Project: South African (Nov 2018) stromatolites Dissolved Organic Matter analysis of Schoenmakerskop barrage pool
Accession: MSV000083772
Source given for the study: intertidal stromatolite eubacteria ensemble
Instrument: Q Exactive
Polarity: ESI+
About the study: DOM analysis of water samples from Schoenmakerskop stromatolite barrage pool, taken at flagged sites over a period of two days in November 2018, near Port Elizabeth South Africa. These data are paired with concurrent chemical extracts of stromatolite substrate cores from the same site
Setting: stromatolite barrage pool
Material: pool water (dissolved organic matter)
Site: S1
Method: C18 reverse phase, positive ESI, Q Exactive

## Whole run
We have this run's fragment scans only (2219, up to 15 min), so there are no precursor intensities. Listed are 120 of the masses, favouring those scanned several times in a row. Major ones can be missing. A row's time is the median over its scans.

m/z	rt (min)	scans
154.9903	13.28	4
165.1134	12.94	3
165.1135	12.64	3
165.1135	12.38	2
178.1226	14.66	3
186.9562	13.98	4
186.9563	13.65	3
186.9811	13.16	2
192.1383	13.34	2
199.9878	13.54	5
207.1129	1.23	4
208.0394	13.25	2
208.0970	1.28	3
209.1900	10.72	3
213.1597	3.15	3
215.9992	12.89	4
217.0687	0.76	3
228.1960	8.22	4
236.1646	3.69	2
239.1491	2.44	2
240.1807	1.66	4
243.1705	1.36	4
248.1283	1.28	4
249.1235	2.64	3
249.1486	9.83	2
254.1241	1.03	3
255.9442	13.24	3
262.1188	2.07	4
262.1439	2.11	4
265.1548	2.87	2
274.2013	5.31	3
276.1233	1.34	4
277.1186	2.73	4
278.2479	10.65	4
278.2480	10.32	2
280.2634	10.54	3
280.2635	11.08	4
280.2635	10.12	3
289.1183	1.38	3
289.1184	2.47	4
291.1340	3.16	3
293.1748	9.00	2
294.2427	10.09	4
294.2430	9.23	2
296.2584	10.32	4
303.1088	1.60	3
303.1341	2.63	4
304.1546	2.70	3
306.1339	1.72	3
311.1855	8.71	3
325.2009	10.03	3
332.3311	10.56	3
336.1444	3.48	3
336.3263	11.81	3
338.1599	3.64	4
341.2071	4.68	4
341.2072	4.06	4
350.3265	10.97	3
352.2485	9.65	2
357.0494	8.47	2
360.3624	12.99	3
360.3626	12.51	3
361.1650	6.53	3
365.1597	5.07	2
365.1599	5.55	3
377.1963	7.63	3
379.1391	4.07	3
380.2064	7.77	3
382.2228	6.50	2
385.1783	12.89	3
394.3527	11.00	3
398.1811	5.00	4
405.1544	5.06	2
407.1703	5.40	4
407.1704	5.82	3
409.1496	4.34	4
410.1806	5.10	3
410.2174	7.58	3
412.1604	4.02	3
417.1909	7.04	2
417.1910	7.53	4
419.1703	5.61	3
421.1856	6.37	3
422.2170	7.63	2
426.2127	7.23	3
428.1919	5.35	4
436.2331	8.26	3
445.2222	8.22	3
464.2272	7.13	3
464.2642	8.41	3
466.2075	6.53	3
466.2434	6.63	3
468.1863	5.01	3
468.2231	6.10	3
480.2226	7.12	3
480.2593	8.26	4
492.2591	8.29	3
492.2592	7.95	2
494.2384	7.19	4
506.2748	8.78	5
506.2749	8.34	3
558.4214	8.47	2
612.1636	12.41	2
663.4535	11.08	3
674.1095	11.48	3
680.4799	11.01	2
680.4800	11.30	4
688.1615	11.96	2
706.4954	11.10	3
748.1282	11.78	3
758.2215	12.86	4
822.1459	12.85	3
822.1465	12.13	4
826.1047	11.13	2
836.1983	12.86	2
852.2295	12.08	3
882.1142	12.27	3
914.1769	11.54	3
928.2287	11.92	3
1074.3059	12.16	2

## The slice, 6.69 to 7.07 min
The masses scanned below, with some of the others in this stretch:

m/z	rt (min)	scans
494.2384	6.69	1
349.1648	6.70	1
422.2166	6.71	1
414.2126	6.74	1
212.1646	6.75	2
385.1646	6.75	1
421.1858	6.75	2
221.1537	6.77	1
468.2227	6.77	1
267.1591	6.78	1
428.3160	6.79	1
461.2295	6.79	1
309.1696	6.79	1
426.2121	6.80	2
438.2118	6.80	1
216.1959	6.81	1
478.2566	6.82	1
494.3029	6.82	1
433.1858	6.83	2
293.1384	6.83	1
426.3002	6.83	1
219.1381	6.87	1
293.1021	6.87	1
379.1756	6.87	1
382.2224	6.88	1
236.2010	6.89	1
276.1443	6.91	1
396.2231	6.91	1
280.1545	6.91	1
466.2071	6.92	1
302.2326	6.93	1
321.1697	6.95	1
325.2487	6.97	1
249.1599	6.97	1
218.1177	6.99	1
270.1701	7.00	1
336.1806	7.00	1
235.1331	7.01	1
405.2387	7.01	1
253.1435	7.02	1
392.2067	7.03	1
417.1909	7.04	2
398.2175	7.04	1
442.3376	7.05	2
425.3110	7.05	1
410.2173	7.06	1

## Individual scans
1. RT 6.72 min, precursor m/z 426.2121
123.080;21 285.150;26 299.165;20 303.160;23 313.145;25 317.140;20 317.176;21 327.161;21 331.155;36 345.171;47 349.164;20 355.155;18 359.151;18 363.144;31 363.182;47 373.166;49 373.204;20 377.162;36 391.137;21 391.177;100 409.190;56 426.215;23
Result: Likely formula C21H28O8 ([M+NH4]+, ion C21H32NO8+).

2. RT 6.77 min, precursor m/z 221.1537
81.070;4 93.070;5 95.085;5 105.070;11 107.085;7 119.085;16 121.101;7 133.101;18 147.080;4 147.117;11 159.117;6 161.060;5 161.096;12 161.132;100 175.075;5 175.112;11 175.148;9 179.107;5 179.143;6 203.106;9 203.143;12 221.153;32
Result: The ion is C14H21O2+.
Fragment ions: 221.153: precursor | 203.143: C14H19O+ (H2O lost) | 179.143: C12H19O+ (C2H2O lost) | 179.107: C11H15O2+ (C3H6 lost) | 175.148: C13H19+ (CH2O2 lost) | 175.112: C12H15O+ (C2H6O lost) | 161.132: C12H17+ (C2H4O2 lost) | 161.096: C11H13O+ (C3H8O lost) | 159.117: C12H15+ (C2H6O2 lost) | 147.117: C11H15+ (C3H6O2 lost) | 147.080: C10H11O+ (C4H10O lost) | 133.101: C10H13+ (C4H8O2 lost) | 121.101: C9H13+ | 119.085: C9H11+ | 107.085: C8H11+ | 105.070: C8H9+ | 95.085: C7H11+ | 93.070: C7H9+ | 81.070: C6H9+

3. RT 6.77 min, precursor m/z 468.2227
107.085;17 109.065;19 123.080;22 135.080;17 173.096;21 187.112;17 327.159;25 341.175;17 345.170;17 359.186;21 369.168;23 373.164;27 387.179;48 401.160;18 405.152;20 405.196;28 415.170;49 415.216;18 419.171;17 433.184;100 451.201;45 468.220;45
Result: Likely formula C23H30O9 ([M+NH4]+, ion C23H34NO9+).
Fragment ions: 468.220: precursor | 401.160: C22H25O7+ | 387.179: C22H27O6+ | 373.164: C21H25O6+ | 359.186: C21H27O5+ | 345.170: C20H25O5+ | 341.175: C21H25O4+ | 327.159: C20H23O4+ | 187.112: C13H15O+ | 173.096: C12H13O+ | 135.080: C9H11O+ | 123.080: C8H11O+ | 109.065: C7H9O+ | 107.085: C8H11+

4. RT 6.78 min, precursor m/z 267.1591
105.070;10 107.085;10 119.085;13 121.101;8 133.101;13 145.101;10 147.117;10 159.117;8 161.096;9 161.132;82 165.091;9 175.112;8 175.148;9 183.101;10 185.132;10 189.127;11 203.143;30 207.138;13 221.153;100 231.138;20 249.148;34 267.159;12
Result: Likely formula C15H22O4 ([M+H]+, ion C15H23O4+).
Fragment ions: 267.159: precursor | 249.148: C15H21O3+ (H2O lost) | 231.138: C15H19O2+ (2 H2O lost) | 221.153: C14H21O2+ (CH2O2 lost) | 207.138: C13H19O2+ (C2H4O2 lost) | 203.143: C14H19O+ (CH2O2 + H2O lost) | 189.127: C13H17O+ (C2H6O3 lost) | 185.132: C14H17+ | 183.101: C10H15O3+ (C5H8O lost) | 175.148: C13H19+ (C2H4O4 lost) | 175.112: C12H15O+ (C3H8O3 lost) | 165.091: C10H13O2+ | 161.132: C12H17+ | 161.096: C11H13O+ | 159.117: C12H15+ | 147.117: C11H15+ | 145.101: C11H13+ | 133.101: C10H13+ | 121.101: C9H13+ | 119.085: C9H11+ | 107.085: C8H11+ | 105.070: C8H9+

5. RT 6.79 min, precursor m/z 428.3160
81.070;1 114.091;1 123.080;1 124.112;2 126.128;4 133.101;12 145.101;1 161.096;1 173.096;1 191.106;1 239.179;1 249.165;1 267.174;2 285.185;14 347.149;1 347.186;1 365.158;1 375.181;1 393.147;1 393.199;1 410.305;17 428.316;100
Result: Likely formula C27H41NO3 ([M+H]+, ion C27H42NO3+).
Ranked candidates for C27H41NO3 [M+H]+: CC1CCC2(NC1)OC1CC3C4C(=O)C=C5CC(O)CCC5(C)C4CCC3(C)C1C2C, p=0.17 | other, p=0.83
Fragment ions: 428.316: precursor | 410.305: C27H40NO2+ (H2O lost) | 285.185: C19H25O2+ | 267.174: C19H23O+ | 239.179: C18H23+ | 191.106: C12H15O2+ | 173.096: C12H13O+ | 161.096: C11H13O+ | 145.101: C11H13+ | 133.101: C10H13+ | 126.128: C8H16N+ | 124.112: C8H14N+ | 123.080: C8H11O+ | 114.091: C6H12NO+ | 81.070: C6H9+

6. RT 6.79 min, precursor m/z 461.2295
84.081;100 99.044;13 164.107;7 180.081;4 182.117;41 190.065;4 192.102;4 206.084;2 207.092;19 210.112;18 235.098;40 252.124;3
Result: The ion is C25H29N6O3+.
Fragment ions: 235.098: C14H11N4+ | 210.112: C11H16NO3+ | 207.092: C14H11N2+ | 190.065: C14H8N+ | 182.117: C10H16NO2+ | 164.107: C10H14NO+ | 99.044: C5H7O2+ | 84.081: C5H10N+

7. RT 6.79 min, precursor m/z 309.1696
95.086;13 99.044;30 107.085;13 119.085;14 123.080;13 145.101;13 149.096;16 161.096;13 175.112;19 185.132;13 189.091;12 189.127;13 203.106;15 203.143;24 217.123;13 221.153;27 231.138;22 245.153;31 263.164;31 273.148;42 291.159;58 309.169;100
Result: The ion is C17H25O5+.
Fragment ions: 309.169: precursor | 291.159: C17H23O4+ (H2O lost) | 273.148: C17H21O3+ (2 H2O lost) | 263.164: C16H23O3+ (CH2O2 lost) | 245.153: C16H21O2+ (CH2O2 + H2O lost) | 231.138: C15H19O2+ (C2H6O3 lost) | 221.153: C14H21O2+ (C3H4O3 lost) | 217.123: C14H17O2+ (C3H8O3 lost) | 203.143: C14H19O+ | 203.106: C13H15O2+ | 189.127: C13H17O+ | 189.091: C12H13O2+ | 185.132: C14H17+ | 175.112: C12H15O+ | 161.096: C11H13O+ | 149.096: C10H13O+ | 145.101: C11H13+ | 123.080: C8H11O+ | 119.085: C9H11+ | 107.085: C8H11+ | 99.044: C5H7O2+ | 95.086: C7H11+

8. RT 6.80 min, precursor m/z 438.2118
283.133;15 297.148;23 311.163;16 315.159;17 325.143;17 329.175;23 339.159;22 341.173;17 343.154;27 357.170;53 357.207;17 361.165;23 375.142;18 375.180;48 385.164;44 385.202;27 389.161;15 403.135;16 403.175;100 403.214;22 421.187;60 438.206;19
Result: Likely formula C22H28O8 ([M+NH4]+, ion C22H32NO8+).
Fragment ions: 421.187: C22H29O8+ (NH3 lost) | 403.175: C22H27O7+ (H2O + NH3 lost) | 385.164: C22H25O6+ (2 H2O + NH3 lost) | 375.180: C21H27O6+ (CH5NO2 lost) | 361.165: C20H25O6+ (C2H7NO2 lost) | 357.170: C21H25O5+ | 343.154: C20H23O5+ | 339.159: C21H23O4+ | 329.175: C20H25O4+ | 325.143: C20H21O4+ | 315.159: C19H23O4+ | 311.163: C20H23O3+ | 297.148: C19H21O3+

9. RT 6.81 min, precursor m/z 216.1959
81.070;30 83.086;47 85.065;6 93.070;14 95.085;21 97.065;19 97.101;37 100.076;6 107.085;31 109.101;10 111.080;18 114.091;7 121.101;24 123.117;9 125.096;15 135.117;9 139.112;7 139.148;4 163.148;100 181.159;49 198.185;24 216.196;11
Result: The ion is C12H26NO2+.
Fragment ions: 216.196: precursor | 198.185: C12H24NO+ (H2O lost) | 181.159: C12H21O+ (H2O + NH3 lost) | 163.148: C12H19+ (2 H2O + NH3 lost) | 139.148: C10H19+ (C2H7NO2 lost) | 139.112: C9H15O+ | 135.117: C10H15+ | 123.117: C9H15+ | 121.101: C9H13+ | 114.091: C6H12NO+ | 111.080: C7H11O+ | 109.101: C8H13+ | 107.085: C8H11+ | 100.076: C5H10NO+ | 97.101: C7H13+ | 97.065: C6H9O+ | 95.085: C7H11+ | 93.070: C7H9+ | 85.065: C5H9O+ | 83.086: C6H11+ | 81.070: C6H9+

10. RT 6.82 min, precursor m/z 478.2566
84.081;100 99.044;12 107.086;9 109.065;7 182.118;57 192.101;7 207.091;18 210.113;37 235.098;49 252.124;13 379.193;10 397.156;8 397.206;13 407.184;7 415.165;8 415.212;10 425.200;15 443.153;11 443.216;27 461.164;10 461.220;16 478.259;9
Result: Best ion formula, uncertain: C25H32N7O3+. This ion alone may not settle the call.
Fragment ions: 478.259: precursor | 252.124: C14H14N5+ | 235.098: C14H11N4+ | 210.113: C11H16NO3+ | 207.091: C14H11N2+ | 182.118: C10H16NO2+ | 109.065: C7H9O+ | 107.086: C8H11+ | 99.044: C5H7O2+ | 84.081: C5H10N+

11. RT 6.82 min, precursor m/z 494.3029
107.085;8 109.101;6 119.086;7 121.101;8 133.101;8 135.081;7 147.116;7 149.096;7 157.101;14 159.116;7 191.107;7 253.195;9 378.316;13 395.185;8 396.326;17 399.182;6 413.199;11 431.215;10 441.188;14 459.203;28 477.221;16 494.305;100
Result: Neutral losses: H3PO4 to 396.326. Small ions: 159.116 C12H15+, 157.101 C12H13+, 149.096 C10H13O+, 147.116 C11H15+, 135.081 C9H11O+, 133.101 C10H13+, 121.101 C9H13+, 119.086 C9H11+, 109.101 C8H13+, 107.085 C8H11+. No confident formula. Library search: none.

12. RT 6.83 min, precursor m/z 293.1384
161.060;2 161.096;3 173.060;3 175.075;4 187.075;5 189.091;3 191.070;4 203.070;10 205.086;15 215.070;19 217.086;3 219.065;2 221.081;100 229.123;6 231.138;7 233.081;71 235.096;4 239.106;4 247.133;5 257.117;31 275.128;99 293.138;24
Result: Likely formula C16H20O5 ([M+H]+, ion C16H21O5+).
Fragment ions: 293.138: precursor | 275.128: C16H19O4+ (H2O lost) | 257.117: C16H17O3+ (2 H2O lost) | 247.133: C15H19O3+ (CH2O2 lost) | 233.081: C13H13O4+ (C3H8O lost) | 231.138: C15H19O2+ (CH2O3 lost) | 229.123: C15H17O2+ (CH2O2 + H2O lost) | 221.081: C12H13O4+ (C4H8O lost) | 215.070: C13H11O3+ | 205.086: C12H13O3+ (C4H8O2 lost) | 203.070: C12H11O3+ (C4H10O2 lost) | 187.075: C12H11O2+

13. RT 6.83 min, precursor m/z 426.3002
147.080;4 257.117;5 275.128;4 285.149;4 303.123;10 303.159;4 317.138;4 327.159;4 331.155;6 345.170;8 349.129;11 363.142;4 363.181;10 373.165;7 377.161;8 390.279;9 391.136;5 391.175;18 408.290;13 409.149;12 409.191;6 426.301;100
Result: Likely formula C27H39NO3 ([M+H]+, ion C27H40NO3+).

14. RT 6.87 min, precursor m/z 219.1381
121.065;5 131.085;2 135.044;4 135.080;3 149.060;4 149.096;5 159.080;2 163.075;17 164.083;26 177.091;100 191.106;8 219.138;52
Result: The ion is C14H19O2+.
Ranked candidates for C14H18O2 [M+H]+: 2,2,7,7-tetramethyl-3,6-dihydrofuro[3,2-g][1]benzofuran, CC1(C)Cc2ccc3c(c2O1)OC(C)(C)C3, p=0.06 | 3,8-dimethyl-2,3,4,7,8,9-hexahydropyrano[2,3-g]chromene, CC1COc2cc3c(cc2C1)OCC(C)C3, p=0.05 | 2,2-dimethyl-7-(2-methylprop-2-enoxy)-3H-1-benzofuran, C=C(C)COc1cccc2c1OC(C)(C)C2, p=0.04 | other, p=0.85
Fragment ions: 219.138: precursor | 191.106: C12H15O2+ (C2H4 lost) | 177.091: C11H13O2+ (C3H6 lost) | 164.083: C10H12O2+• | 163.075: C10H11O2+ (C4H8 lost) | 149.096: C10H13O+ (C4H6O lost) | 149.060: C9H9O2+ (C5H10 lost) | 135.044: C8H7O2+ (C6H12 lost) | 121.065: C8H9O+ (C6H10O lost)

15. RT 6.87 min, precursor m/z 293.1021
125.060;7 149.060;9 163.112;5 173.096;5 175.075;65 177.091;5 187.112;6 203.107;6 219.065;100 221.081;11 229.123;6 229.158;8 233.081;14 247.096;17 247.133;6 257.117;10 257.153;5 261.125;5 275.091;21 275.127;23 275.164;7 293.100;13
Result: The ion is C15H17O6+.
Fragment ions: 293.100: precursor | 275.091: C15H15O5+ (H2O lost) | 247.096: C14H15O4+ (CH2O2 lost) | 233.081: C13H13O4+ (C2H4O2 lost) | 221.081: C12H13O4+ (C3H4O2 lost) | 219.065: C12H11O4+ (C3H6O2 lost) | 203.107: C13H15O2+ (C2H2O4 lost) | 187.112: C13H15O+ | 177.091: C11H13O2+ | 175.075: C11H11O2+ | 173.096: C12H13O+ | 163.112: C11H15O+ | 149.060: C9H9O2+ | 125.060: C7H9O2+

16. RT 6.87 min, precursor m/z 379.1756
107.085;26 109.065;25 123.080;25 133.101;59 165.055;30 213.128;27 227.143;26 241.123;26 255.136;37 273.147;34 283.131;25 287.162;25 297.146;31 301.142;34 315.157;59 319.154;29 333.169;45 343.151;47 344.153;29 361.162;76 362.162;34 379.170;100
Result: Neutral losses: CH2O2 to 333.169, C2H4O2 to 319.154. Small ions: 133.101 C10H13+, 123.080 C8H11O+, 109.065 C7H9O+, 107.085 C8H11+. No confident formula. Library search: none.

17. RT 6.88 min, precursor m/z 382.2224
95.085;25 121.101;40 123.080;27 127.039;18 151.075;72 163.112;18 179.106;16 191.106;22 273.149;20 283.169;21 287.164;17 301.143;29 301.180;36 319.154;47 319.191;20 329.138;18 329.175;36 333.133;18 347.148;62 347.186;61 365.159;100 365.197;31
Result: Likely formula C20H28O6 ([M+NH4]+, ion C20H32NO6+).
Fragment ions: 347.186: C20H27O5+ (H2O + NH3 lost) | 329.175: C20H25O4+ (2 H2O + NH3 lost) | 319.191: C19H27O4+ (CH5NO2 lost) | 319.154: C18H23O5+ | 301.180: C19H25O3+ | 301.143: C18H21O4+ | 287.164: C18H23O3+ | 283.169: C19H23O2+ | 273.149: C17H21O3+ | 191.106: C12H15O2+ | 179.106: C11H15O2+ | 163.112: C11H15O+ | 151.075: C9H11O2+ | 127.039: C6H7O3+ | 123.080: C8H11O+ | 121.101: C9H13+ | 95.085: C7H11+

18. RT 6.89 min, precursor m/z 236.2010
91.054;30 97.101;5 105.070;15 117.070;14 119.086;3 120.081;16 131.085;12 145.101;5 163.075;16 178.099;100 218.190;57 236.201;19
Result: Likely formula C15H25NO ([M+H]+, ion C15H26NO+).
Fragment ions: 236.201: precursor | 218.190: C15H24N+ (H2O lost) | 120.081: C8H10N+ | 117.070: C9H9+ | 105.070: C8H9+ | 97.101: C7H13+ | 91.054: C7H7+

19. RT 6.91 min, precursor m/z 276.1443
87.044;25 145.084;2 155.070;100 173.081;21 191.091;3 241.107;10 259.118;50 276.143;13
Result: The ion is C12H22NO6+.
Fragment ions: 276.143: precursor | 259.118: C12H19O6+ (NH3 lost) | 241.107: C12H17O5+ (H2O + NH3 lost) | 173.081: C8H13O4+ | 155.070: C8H11O3+ | 87.044: C4H7O2+

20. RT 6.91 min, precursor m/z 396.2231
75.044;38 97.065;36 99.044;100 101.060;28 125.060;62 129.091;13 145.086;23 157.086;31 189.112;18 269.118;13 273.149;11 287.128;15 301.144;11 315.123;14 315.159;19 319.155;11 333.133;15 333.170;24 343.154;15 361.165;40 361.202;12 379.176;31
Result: Likely formula C17H30O9 ([M+NH4]+, ion C17H34NO9+).
Fragment ions: 189.112: C9H17O4+ | 157.086: C8H13O3+ | 145.086: C7H13O3+ | 129.091: C7H13O2+ | 125.060: C7H9O2+ | 101.060: C5H9O2+ | 99.044: C5H7O2+ | 97.065: C6H9O+ | 75.044: C3H7O2+

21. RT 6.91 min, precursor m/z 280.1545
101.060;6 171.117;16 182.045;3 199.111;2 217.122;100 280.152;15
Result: The ion is C15H22NO4+.
Fragment ions: 280.152: precursor | 217.122: C14H17O2+ (CH5NO2 lost) | 171.117: C13H15+ | 101.060: C5H9O2+

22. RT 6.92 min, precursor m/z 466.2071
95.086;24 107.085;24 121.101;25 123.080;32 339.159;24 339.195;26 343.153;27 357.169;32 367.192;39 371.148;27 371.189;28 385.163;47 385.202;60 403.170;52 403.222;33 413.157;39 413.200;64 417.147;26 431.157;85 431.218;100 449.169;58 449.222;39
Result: Likely formula C23H28O9 ([M+NH4]+, ion C23H32NO9+).

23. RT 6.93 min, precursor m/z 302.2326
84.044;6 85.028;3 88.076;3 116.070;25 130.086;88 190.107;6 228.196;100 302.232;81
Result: The ion is C16H32NO4+.
Fragment ions: 302.232: precursor | 228.196: C13H26NO2+ (C3H6O2 lost) | 190.107: C8H16NO4+ | 130.086: C6H12NO2+ | 116.070: C5H10NO2+ | 84.044: C4H6NO+

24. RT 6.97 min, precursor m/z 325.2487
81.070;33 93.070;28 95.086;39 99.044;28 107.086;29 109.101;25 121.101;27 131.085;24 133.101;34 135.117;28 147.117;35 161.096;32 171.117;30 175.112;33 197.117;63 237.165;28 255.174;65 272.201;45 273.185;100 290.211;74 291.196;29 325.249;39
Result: Best ion formula, uncertain: C18H33N2O3+. This spectrum alone may not be enough to confirm it.
Fragment ions: 325.249: precursor | 290.211: C18H28NO2+ (H2O + NH3 lost) | 272.201: C18H26NO+ (2 H2O + NH3 lost) | 197.117: C11H17O3+ | 175.112: C12H15O+ | 171.117: C13H15+ | 161.096: C11H13O+ | 147.117: C11H15+ | 135.117: C10H15+ | 133.101: C10H13+ | 131.085: C10H11+ | 121.101: C9H13+ | 109.101: C8H13+ | 107.086: C8H11+ | 99.044: C5H7O2+ | 95.086: C7H11+ | 93.070: C7H9+ | 81.070: C6H9+

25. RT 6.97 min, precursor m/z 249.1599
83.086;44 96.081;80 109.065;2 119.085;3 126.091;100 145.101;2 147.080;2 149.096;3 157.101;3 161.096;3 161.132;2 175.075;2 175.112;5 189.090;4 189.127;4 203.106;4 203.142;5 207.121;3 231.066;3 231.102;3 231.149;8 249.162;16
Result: Best ion formula, uncertain: C14H21N2O2+.
Fragment ions: 249.162: precursor | 231.149: C14H19N2O+ (H2O lost) | 189.127: C13H17O+ (CH4N2O lost) | 175.112: C12H15O+ (C2H6N2O lost) | 126.091: C7H12NO+ | 96.081: C6H10N+ | 83.086: C6H11+

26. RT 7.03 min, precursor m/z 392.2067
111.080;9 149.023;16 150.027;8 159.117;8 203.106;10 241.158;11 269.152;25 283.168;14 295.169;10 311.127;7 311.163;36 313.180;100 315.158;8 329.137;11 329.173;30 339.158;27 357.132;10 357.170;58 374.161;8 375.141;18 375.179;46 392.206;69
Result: Likely formula C21H26O6 ([M+NH4]+, ion C21H30NO6+).
Fragment ions: 392.206: precursor | 357.170: C21H25O5+ (H2O + NH3 lost) | 339.158: C21H23O4+ (2 H2O + NH3 lost) | 313.180: C20H25O3+ (CH5NO3 lost) | 295.169: C20H23O2+ | 241.158: C17H21O+ | 203.106: C13H15O2+ | 159.117: C12H15+ | 149.023: C8H5O3+ | 111.080: C7H11O+

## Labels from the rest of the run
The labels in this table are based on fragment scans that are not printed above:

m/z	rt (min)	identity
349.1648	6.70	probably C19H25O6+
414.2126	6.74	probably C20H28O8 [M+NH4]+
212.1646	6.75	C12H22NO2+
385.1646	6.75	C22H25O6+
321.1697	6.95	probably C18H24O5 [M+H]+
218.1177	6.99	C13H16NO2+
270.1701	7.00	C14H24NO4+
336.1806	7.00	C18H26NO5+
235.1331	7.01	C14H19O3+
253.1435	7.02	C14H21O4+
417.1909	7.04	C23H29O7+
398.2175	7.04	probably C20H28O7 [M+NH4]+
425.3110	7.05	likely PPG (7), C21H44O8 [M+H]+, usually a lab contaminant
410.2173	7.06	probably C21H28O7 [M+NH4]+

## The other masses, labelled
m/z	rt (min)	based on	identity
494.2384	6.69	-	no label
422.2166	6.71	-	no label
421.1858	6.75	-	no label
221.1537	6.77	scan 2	C14H21O2+
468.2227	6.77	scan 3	probably C23H30O9 [M+NH4]+
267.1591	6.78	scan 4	probably C15H22O4 [M+H]+
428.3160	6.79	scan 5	probably C27H41NO3 [M+H]+
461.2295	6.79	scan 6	C25H29N6O3+
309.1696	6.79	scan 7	C17H25O5+
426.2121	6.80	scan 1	probably C21H28O8 [M+NH4]+
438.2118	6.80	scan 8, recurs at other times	probably C22H28O8 [M+NH4]+ (perhaps background, or a peak's tail)
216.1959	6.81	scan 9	C12H26NO2+
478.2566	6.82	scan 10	tentatively C25H32N7O3+
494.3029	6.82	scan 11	no label
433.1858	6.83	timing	probably [M+H-H2O]+ of the molecule that gives 468.2227 (C23H30O9)
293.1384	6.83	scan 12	probably C16H20O5 [M+H]+
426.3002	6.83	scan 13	probably C27H39NO3 [M+H]+
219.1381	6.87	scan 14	C14H19O2+
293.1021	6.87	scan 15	C15H17O6+
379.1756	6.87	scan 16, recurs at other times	no label (perhaps background, or a peak's tail)
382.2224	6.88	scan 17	probably C20H28O6 [M+NH4]+
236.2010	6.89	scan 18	probably C15H25NO [M+H]+
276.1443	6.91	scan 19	C12H22NO6+
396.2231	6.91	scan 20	probably C17H30O9 [M+NH4]+
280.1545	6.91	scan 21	C15H22NO4+
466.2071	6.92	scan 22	probably C23H28O9 [M+NH4]+
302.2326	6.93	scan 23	C16H32NO4+
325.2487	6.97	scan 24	tentatively C18H33N2O3+
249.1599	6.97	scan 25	tentatively C14H21N2O2+
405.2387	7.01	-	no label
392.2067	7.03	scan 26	probably C21H26O6 [M+NH4]+
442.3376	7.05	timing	probably [M+NH4]+ of the molecule that gives 425.3110 (likely PPG (7)), usually a lab contaminant

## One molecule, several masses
- At 6.77 min, 2 masses probably come from one molecule, C23H30O9: 468.2227 [M+NH4]+ and 433.1858 [M+H-H2O]+.
- At 7.05 min, 2 masses probably come from one molecule, likely PPG (7) (C21H44O8), usually a lab contaminant: 425.3110 [M+H]+ and 442.3376 [M+NH4]+.